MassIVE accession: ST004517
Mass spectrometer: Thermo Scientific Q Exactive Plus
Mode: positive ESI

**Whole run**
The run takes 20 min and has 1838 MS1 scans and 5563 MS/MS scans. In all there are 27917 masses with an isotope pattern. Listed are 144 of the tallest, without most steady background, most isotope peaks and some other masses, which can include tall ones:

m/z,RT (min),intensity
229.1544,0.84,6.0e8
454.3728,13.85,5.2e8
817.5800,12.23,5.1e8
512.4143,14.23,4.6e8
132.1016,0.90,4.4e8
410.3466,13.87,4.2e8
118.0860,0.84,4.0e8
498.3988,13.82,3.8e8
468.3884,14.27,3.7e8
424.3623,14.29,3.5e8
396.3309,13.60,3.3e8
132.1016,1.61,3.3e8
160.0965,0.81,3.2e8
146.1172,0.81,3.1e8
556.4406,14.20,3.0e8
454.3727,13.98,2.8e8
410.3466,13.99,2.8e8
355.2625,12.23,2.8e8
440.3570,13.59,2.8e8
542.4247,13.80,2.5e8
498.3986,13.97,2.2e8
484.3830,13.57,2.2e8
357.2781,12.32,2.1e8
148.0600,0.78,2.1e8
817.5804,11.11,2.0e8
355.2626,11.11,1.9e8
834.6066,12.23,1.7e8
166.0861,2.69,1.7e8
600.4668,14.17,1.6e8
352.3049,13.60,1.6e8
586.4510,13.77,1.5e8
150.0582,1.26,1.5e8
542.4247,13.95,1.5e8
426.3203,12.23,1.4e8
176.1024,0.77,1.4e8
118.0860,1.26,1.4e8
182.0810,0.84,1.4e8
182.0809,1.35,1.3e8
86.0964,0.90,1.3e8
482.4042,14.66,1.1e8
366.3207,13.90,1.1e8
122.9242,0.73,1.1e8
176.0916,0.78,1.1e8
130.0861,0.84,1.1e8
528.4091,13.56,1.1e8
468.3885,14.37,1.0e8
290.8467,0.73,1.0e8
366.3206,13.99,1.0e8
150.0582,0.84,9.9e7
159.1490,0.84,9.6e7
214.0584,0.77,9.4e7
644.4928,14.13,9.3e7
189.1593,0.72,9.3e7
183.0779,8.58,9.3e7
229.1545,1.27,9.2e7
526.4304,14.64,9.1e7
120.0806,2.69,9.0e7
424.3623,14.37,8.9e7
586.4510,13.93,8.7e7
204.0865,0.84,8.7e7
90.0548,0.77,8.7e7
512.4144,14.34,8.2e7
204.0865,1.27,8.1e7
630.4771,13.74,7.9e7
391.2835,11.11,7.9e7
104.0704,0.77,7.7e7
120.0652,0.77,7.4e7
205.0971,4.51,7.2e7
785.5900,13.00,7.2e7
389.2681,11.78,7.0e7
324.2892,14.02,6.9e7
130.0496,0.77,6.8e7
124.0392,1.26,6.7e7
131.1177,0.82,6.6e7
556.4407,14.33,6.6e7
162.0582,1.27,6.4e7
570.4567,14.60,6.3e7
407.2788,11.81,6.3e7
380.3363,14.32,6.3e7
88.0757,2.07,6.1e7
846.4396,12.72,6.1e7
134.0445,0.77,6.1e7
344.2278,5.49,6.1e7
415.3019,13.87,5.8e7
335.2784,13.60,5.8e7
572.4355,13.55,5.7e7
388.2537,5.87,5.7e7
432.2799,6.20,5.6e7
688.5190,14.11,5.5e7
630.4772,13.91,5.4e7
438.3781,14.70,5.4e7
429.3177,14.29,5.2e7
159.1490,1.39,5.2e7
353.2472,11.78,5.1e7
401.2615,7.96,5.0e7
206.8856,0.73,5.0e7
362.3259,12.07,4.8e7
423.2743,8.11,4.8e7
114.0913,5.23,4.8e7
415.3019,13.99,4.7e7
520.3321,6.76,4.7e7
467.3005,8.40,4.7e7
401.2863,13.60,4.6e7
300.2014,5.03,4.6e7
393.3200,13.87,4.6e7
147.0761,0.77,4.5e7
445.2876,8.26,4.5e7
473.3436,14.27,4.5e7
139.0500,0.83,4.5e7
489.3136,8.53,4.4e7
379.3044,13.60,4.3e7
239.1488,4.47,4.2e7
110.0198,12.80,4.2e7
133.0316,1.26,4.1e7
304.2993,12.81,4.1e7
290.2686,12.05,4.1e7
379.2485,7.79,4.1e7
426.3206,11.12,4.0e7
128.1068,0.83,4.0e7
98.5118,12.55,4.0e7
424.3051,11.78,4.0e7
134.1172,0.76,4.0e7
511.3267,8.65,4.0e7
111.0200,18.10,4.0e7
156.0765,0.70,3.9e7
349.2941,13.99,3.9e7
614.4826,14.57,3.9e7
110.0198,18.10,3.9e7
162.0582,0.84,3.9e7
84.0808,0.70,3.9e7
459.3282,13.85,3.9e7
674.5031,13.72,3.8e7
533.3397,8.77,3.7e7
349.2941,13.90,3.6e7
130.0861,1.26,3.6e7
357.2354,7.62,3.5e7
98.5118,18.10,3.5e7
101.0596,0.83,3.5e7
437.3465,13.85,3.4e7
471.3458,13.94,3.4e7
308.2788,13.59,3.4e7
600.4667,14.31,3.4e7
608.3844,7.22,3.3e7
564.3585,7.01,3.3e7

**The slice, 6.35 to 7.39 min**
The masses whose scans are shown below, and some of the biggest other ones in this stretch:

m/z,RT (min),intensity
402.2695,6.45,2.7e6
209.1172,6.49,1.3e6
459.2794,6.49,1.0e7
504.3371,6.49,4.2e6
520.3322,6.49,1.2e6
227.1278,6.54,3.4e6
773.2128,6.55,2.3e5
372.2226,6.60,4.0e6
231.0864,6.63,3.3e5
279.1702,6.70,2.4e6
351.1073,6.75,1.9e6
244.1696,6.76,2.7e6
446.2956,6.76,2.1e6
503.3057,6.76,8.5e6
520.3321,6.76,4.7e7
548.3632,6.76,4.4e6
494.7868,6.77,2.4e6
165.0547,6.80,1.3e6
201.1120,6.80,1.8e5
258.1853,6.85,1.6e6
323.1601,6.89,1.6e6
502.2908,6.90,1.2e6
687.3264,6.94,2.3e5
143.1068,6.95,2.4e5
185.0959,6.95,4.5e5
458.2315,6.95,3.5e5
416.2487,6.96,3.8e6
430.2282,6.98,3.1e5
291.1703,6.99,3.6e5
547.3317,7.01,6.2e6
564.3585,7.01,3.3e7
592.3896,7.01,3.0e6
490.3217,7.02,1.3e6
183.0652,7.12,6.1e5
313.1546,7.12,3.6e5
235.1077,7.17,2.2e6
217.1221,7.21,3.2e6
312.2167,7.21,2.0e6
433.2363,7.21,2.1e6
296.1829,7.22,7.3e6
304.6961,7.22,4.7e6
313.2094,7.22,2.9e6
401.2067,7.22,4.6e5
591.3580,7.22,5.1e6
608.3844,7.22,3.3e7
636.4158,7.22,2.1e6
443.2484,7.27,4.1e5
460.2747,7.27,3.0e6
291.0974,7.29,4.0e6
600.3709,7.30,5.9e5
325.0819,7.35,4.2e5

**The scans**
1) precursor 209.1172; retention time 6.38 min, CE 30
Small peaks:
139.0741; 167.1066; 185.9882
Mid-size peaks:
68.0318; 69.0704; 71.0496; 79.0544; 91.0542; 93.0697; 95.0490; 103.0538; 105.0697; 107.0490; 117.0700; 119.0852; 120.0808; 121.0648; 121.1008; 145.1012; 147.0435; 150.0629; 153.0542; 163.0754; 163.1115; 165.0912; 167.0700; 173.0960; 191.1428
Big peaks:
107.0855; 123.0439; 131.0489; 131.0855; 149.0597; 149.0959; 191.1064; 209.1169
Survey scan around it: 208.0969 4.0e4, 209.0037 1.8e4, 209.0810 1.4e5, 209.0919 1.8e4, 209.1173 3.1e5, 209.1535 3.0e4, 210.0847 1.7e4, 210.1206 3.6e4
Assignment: Formula only (level 4): ion C12H17O3+; adduct uncertain.

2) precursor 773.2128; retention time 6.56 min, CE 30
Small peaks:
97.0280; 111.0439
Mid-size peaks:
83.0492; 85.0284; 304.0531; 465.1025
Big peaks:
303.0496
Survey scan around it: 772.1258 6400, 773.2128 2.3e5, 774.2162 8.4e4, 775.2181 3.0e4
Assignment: Assigned ions: 303.0496 C15H11O7+, 85.0284 C4H5O2+. Ion C33H41O21+, likely [M+H]+ of C33H40O21; structure open. Class: Flavonoids.
Candidates for C33H40O21 [M+H]+, with the chance of each:
  CC1OC(OC2C(Oc3c(-c4ccc(O)c(O)c4)oc4cc(OC5OC(CO)C(O)C(O)C5O)cc(O)c4c3=O)OC(CO)C(O)C2O)C(O)C(O)C1O 8%
  CC1OC(OCC2OC(Oc3c(-c4ccc(O)cc4)oc4cc(O)c(OC5OC(CO)C(O)C(O)C5O)c(O)c4c3=O)C(O)C(O)C2O)C(O)C(O)C1O 4%
  CC1OC(OCC2OC(Oc3cc(O)c4c(=O)c(OC5OC(CO)C(O)C(O)C5O)c(-c5ccc(O)c(O)c5)oc4c3)C(O)C(O)C2O)C(O)C(O)C1O 3%
  none of these 85%

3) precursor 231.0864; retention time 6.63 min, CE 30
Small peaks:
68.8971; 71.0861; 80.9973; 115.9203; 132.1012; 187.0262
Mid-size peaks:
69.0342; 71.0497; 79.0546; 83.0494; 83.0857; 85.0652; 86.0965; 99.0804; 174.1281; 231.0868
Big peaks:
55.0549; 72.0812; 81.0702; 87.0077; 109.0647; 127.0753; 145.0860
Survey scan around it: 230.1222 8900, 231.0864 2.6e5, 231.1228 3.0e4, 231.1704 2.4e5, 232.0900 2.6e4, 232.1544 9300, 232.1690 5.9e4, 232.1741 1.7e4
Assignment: Losses from the precursor: C3H2O3 to 145.0860, C6H8O6 to 55.0549. Small ions: 127.0753 C7H11O2+, 109.0647 C7H9O+, 81.0702 C6H9+, 72.0812 C4H10N+, 55.0549 C4H7+. The spectrum may be mixed.

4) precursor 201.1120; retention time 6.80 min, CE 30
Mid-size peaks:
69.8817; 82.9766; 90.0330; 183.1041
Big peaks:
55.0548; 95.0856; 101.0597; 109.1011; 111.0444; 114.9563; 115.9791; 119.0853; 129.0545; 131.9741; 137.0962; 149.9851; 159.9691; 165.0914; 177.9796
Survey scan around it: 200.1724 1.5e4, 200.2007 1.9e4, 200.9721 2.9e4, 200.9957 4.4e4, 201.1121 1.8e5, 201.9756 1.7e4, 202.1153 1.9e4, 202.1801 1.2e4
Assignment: Losses from the precursor: 2 H2O to 165.0914, CH2O2 + H2O to 137.0962, C6H10O4 to 55.0548. Ion formula C10H17O4+; adduct and structure open.

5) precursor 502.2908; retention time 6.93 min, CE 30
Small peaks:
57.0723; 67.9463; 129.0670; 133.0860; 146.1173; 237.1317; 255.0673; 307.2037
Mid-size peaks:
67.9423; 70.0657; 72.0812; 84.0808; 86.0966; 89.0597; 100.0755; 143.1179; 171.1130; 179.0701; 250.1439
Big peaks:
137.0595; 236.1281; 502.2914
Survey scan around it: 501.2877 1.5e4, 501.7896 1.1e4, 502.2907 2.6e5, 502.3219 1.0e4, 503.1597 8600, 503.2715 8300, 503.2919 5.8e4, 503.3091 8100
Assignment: Assigned product ions: 236.1281 C13H18NO3+, 137.0595 C8H9O2+, 86.0966 C5H12N+, 72.0812 C4H10N+. Ion C27H40N3O6+, likely [M+H]+ of C27H39N3O6; structure open. Class: Phenols.
Candidates for C27H39N3O6 [M+H]+, with the chance of each:
  COc1cc(CCC(=O)NCCCCNCCCNC(=O)CCc2ccc(O)c(OC)c2)ccc1O (in silico) 16%
  COc1ccc(CCC(=O)NCCCCNCCCNC(=O)CCc2ccc(OC)c(O)c2)cc1O (in silico) 3%
  none of these 81%

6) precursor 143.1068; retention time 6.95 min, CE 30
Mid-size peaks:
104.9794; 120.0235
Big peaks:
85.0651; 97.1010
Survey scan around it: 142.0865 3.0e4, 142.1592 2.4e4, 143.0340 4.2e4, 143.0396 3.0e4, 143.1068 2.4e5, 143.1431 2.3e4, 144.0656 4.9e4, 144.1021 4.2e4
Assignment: Ion formula C8H15O2+; adduct and structure open.
Candidates for C8H14O2 [M+H]+, with the chance of each:
  6-Methylheptan-2,4-dione, CC(=O)CC(=O)CC(C)C 11%
  none of these 89%

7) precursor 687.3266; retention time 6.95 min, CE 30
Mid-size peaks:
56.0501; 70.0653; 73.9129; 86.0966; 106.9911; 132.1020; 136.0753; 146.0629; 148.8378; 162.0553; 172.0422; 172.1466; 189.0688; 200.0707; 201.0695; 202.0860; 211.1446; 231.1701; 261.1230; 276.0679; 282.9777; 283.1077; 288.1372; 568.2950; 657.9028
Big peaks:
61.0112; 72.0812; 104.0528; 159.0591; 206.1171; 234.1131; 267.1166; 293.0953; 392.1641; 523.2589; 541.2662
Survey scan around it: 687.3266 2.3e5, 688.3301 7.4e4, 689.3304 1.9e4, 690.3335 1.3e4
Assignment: Small ions: 132.1020 C6H14NO2+, 86.0966 C5H12N+, 72.0812 C4H10N+, 70.0653 C4H8N+, 56.0501 C3H6N+. Ranked ion formulas (unconfirmed): C40H51N2O4S2+, score 0.26.

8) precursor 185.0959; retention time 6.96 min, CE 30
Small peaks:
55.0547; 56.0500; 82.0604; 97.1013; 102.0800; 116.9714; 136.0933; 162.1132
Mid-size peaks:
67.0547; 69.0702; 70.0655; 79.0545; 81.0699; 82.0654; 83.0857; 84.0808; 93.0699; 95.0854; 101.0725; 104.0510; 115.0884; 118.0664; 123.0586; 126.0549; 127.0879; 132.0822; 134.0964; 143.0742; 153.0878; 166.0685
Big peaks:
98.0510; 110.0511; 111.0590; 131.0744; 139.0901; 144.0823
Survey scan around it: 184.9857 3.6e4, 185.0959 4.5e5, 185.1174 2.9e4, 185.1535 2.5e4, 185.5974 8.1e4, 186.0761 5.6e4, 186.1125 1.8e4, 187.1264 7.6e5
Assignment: Losses from the precursor: CH2O2 to 139.0901. Small ions: 93.0699 C7H9+, 83.0857 C6H11+, 79.0545 C6H7+, 69.0702 C5H9+, 67.0547 C5H7+.

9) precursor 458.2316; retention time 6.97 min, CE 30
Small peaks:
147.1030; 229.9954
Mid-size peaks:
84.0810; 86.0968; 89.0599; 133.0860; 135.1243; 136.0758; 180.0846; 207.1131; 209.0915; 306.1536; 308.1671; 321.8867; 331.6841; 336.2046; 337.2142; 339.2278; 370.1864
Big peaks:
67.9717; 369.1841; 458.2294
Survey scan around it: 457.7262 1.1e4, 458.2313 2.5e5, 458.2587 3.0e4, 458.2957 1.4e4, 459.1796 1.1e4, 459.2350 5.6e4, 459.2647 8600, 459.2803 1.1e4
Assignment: Small ions: 136.0758 C8H10NO+, 133.0860 C6H13O3+, 89.0599 C4H9O2+, 86.0968 C5H12N+, 84.0810 C5H10N+. Commonly read as 84.0810 (lysine or pipecolate immonium), though other structures fit. Ranked ion formulas (unconfirmed): C21H36N3O6S+, score 0.41.

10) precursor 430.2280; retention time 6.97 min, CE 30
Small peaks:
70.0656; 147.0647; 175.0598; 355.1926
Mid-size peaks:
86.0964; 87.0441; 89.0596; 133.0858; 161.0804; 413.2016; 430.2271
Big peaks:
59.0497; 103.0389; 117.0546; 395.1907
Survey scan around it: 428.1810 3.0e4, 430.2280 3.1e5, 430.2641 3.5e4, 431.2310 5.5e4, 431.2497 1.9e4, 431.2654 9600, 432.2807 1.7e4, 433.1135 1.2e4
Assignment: Fragment formulas: 395.1907 C17H31O10+, 117.0546 C5H9O3+, 103.0389 C4H7O3+, 89.0596 C4H9O2+, 87.0441 C4H7O2+, 59.0497 C3H7O+. Ion formula C17H36NO11+; adduct and structure open. Class: Carboxylic acids and derivatives.

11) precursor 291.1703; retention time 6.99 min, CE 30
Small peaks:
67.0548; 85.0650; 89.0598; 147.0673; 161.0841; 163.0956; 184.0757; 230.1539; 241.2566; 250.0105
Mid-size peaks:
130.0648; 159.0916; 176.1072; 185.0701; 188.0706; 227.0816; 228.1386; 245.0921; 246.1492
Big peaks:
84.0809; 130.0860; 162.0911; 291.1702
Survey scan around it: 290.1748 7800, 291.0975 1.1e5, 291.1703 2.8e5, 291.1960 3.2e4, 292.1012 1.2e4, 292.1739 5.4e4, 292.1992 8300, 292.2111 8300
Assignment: Losses from the precursor: CH3NO to 246.1492. Tentative composition C16H23N2O3+.

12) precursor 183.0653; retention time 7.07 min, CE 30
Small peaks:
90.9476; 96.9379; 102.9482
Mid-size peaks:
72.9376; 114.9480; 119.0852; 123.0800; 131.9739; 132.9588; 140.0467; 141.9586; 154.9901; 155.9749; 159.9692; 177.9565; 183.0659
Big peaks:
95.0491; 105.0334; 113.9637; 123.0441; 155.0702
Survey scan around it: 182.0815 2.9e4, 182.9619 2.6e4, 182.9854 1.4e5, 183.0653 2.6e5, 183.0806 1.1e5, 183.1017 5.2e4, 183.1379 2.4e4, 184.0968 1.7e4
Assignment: Losses from the precursor: CO to 155.0702, C2H4O2 to 123.0441. Assigned product ions: 155.0702 C8H11O3+, 123.0441 C7H7O2+, 105.0334 C7H5O+, 95.0491 C6H7O+. [M+H]+ of C9H10O4, probably Syringaldehyde, COc1cc(C=O)cc(OC)c1O. Class: Phenols. The spectrum may be mixed.
Candidates for C9H10O4 [M+H]+, with the chance of each:
  Syringaldehyde, COc1cc(C=O)cc(OC)c1O 76%
  none of these 24%

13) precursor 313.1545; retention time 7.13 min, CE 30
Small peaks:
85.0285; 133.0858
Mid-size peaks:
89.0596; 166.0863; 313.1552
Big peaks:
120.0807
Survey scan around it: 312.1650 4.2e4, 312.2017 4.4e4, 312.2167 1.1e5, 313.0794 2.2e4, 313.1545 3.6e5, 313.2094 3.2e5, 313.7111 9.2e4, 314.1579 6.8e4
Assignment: [M+H]+ of C18H20N2O3: Phe-Phe, NC(Cc1ccccc1)C(=O)NC(Cc1ccccc1)C(=O)O, or an isomer much like it. Class: Carboxylic acids and derivatives.

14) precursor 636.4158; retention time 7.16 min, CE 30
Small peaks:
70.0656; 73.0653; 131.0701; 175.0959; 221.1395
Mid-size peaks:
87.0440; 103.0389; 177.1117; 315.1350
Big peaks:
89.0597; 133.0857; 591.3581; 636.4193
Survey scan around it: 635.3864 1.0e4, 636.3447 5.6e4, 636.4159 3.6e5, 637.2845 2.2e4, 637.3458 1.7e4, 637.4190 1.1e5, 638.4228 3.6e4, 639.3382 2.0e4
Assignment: Ion C28H62NO14+, likely [M+NH4]+ of C28H58O14; structure open. Class: Organooxygen compounds.
Candidates for C28H58O14 [M+NH4]+, with the chance of each:
  CCOCCOCCOCCOCCOCCOCCOCCOCCOCCOCCOCCOCCOCCO 19%
  OCCOCCOCCOCCOCCOCCOCCCCOCCOCCOCCOCCOCCOCCO (in silico) 13%
  none of these 68%

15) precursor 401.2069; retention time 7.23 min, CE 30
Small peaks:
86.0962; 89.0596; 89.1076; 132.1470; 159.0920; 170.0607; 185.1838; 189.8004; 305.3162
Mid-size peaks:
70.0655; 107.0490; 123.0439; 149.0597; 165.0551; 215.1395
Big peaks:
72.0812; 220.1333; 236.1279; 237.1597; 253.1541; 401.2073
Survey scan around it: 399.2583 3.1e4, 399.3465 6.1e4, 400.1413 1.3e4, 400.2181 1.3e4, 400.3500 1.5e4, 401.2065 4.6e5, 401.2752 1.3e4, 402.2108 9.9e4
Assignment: Ion C22H29N2O5+, likely [M+H]+ of C22H28N2O5; structure open. Class: Phenols.
Candidates for C22H28N2O5 [M+H]+, with the chance of each:
  O=C(CCc1ccc(O)cc1)NCCCCNC(=O)CCc1ccc(O)c(O)c1 (in silico) 21%
  none of these 79%

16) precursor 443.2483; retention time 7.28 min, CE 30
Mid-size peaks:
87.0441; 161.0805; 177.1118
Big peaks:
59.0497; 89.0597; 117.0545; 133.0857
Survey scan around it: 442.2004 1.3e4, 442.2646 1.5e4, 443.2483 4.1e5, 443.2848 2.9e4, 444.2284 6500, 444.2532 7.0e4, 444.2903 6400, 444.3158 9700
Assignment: Fragments: 117.0545 C5H9O3+, 89.0597 C4H9O2+, 59.0497 C3H7O+. Ion C19H39O11+, likely [M+H]+ of C19H38O11; structure open. Class: Carboxylic acids and derivatives.
Candidates for C19H38O11 [M+H]+, with the chance of each:
  COC(=O)COCCOCCOCCOCCOCCOCCOCCOCCO 43%
  O=C(O)CCOCCOCCOCCOCCOCCOCCOCCOCCO 10%
  none of these 47%

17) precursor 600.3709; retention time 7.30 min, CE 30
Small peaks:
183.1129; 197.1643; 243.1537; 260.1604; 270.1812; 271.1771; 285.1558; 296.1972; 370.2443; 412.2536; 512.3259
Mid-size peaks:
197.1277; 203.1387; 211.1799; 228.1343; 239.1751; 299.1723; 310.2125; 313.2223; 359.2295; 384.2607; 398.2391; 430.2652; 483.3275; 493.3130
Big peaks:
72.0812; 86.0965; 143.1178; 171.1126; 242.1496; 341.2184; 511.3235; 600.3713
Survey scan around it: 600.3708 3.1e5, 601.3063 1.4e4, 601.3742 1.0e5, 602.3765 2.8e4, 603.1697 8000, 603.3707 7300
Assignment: Fragments: 511.3235 C24H43N6O6+, 341.2184 C16H29N4O4+, 242.1496 C11H20N3O3+, 171.1126 C8H15N2O2+, 143.1178 C7H15N2O+, 86.0965 C5H12N+. Ion C27H50N7O8+, likely [M+H]+ of C27H49N7O8; structure open.

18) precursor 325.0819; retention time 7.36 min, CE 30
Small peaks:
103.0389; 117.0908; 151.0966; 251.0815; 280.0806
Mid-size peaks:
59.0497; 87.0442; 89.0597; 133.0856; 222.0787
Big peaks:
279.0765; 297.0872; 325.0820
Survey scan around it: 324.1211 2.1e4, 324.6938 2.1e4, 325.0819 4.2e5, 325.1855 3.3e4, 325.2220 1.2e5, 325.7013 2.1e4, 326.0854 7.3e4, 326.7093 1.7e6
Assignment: Fragment formulas: 297.0872 C16H13N2O4+, 279.0765 C16H11N2O3+. Best formula C17H12N2O5 as [M+H]+; not identified further.

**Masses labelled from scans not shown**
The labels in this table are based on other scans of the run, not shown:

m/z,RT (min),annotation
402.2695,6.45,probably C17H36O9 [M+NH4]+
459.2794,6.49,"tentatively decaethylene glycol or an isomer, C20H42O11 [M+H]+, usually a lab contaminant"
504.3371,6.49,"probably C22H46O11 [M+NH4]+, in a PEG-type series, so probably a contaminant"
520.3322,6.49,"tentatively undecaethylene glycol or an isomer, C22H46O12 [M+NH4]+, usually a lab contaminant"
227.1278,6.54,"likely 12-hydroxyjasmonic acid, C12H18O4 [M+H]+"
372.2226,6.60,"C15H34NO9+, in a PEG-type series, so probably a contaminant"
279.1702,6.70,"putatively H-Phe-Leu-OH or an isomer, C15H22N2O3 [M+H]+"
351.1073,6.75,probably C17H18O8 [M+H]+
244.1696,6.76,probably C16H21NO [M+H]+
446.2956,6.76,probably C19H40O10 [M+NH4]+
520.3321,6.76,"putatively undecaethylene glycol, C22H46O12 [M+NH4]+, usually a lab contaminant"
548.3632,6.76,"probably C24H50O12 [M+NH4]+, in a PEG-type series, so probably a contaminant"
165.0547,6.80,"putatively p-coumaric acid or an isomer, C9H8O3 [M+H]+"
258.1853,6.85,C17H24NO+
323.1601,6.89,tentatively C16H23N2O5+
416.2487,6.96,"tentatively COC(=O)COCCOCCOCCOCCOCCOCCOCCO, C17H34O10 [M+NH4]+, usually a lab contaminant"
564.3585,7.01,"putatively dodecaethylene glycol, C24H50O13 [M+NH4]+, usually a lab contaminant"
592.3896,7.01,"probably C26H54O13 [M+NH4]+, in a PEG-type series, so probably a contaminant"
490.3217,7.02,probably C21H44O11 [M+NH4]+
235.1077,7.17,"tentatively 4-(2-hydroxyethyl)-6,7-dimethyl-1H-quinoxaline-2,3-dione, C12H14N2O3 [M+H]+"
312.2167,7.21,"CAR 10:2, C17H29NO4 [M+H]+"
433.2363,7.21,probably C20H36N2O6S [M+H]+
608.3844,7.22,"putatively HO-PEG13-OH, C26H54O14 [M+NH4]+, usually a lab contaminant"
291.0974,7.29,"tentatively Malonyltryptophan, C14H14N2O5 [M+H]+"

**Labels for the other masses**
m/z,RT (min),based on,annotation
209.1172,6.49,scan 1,C12H17O3+
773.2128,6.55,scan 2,probably C33H40O21 [M+H]+
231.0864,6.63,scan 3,no label
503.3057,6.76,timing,"probably [M+H]+ of the molecule that gives 520.3321 (putatively undecaethylene glycol), usually a lab contaminant"
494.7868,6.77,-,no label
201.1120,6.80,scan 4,probably C10H17O4+
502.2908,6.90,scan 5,probably C27H39N3O6 [M+H]+
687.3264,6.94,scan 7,no label
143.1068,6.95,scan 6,C8H15O2+
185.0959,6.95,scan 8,no label
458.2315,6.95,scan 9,no label
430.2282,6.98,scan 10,C17H36NO11+
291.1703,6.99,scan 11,tentatively C16H23N2O3+
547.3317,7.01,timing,"probably [M+H]+ of the molecule that gives 564.3585 (putatively dodecaethylene glycol), usually a lab contaminant"
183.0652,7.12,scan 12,"likely Syringaldehyde, C9H10O4 [M+H]+ (the spectrum may be mixed)"
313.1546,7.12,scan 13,"Phe-Phe or an isomer, C18H20N2O3 [M+H]+"
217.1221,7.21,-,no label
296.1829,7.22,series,"probably an ethoxylated polymer, in a series 44.026 Da apart in neutral mass"
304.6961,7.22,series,"probably an ethoxylated polymer, in a series 44.026 Da apart in neutral mass"
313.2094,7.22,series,"probably an ethoxylated polymer, in a series 44.026 Da apart in neutral mass"
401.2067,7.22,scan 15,probably C22H28N2O5 [M+H]+
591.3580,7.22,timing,"probably [M+H]+ of the molecule that gives 608.3844 (putatively HO-PEG13-OH), usually a lab contaminant"
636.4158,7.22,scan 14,"probably C28H58O14 [M+NH4]+, in a PEG-type series, so probably a contaminant"
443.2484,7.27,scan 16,probably C19H38O11 [M+H]+
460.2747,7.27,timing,probably [M+NH4]+ of the molecule that gives 443.2484 (C19H38O11)
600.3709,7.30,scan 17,probably C27H49N7O8 [M+H]+
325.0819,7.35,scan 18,probably C17H12N2O5 [M+H]+

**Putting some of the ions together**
- At 6.76 min, 2 masses probably come from one molecule, putatively undecaethylene glycol (C22H46O12), usually a lab contaminant: 520.3321 [M+NH4]+ and 503.3057 [M+H]+.
- At 7.01 min, 2 masses probably come from one molecule, putatively dodecaethylene glycol (C24H50O13), usually a lab contaminant: 564.3585 [M+NH4]+ and 547.3317 [M+H]+.
- At 7.22 min, 2 masses probably come from one molecule, putatively HO-PEG13-OH (C26H54O14), usually a lab contaminant: 608.3844 [M+NH4]+ and 591.3580 [M+H]+.
- At 7.27 min, 2 masses probably come from one molecule, C19H38O11: 443.2484 [M+H]+ and 460.2747 [M+NH4]+.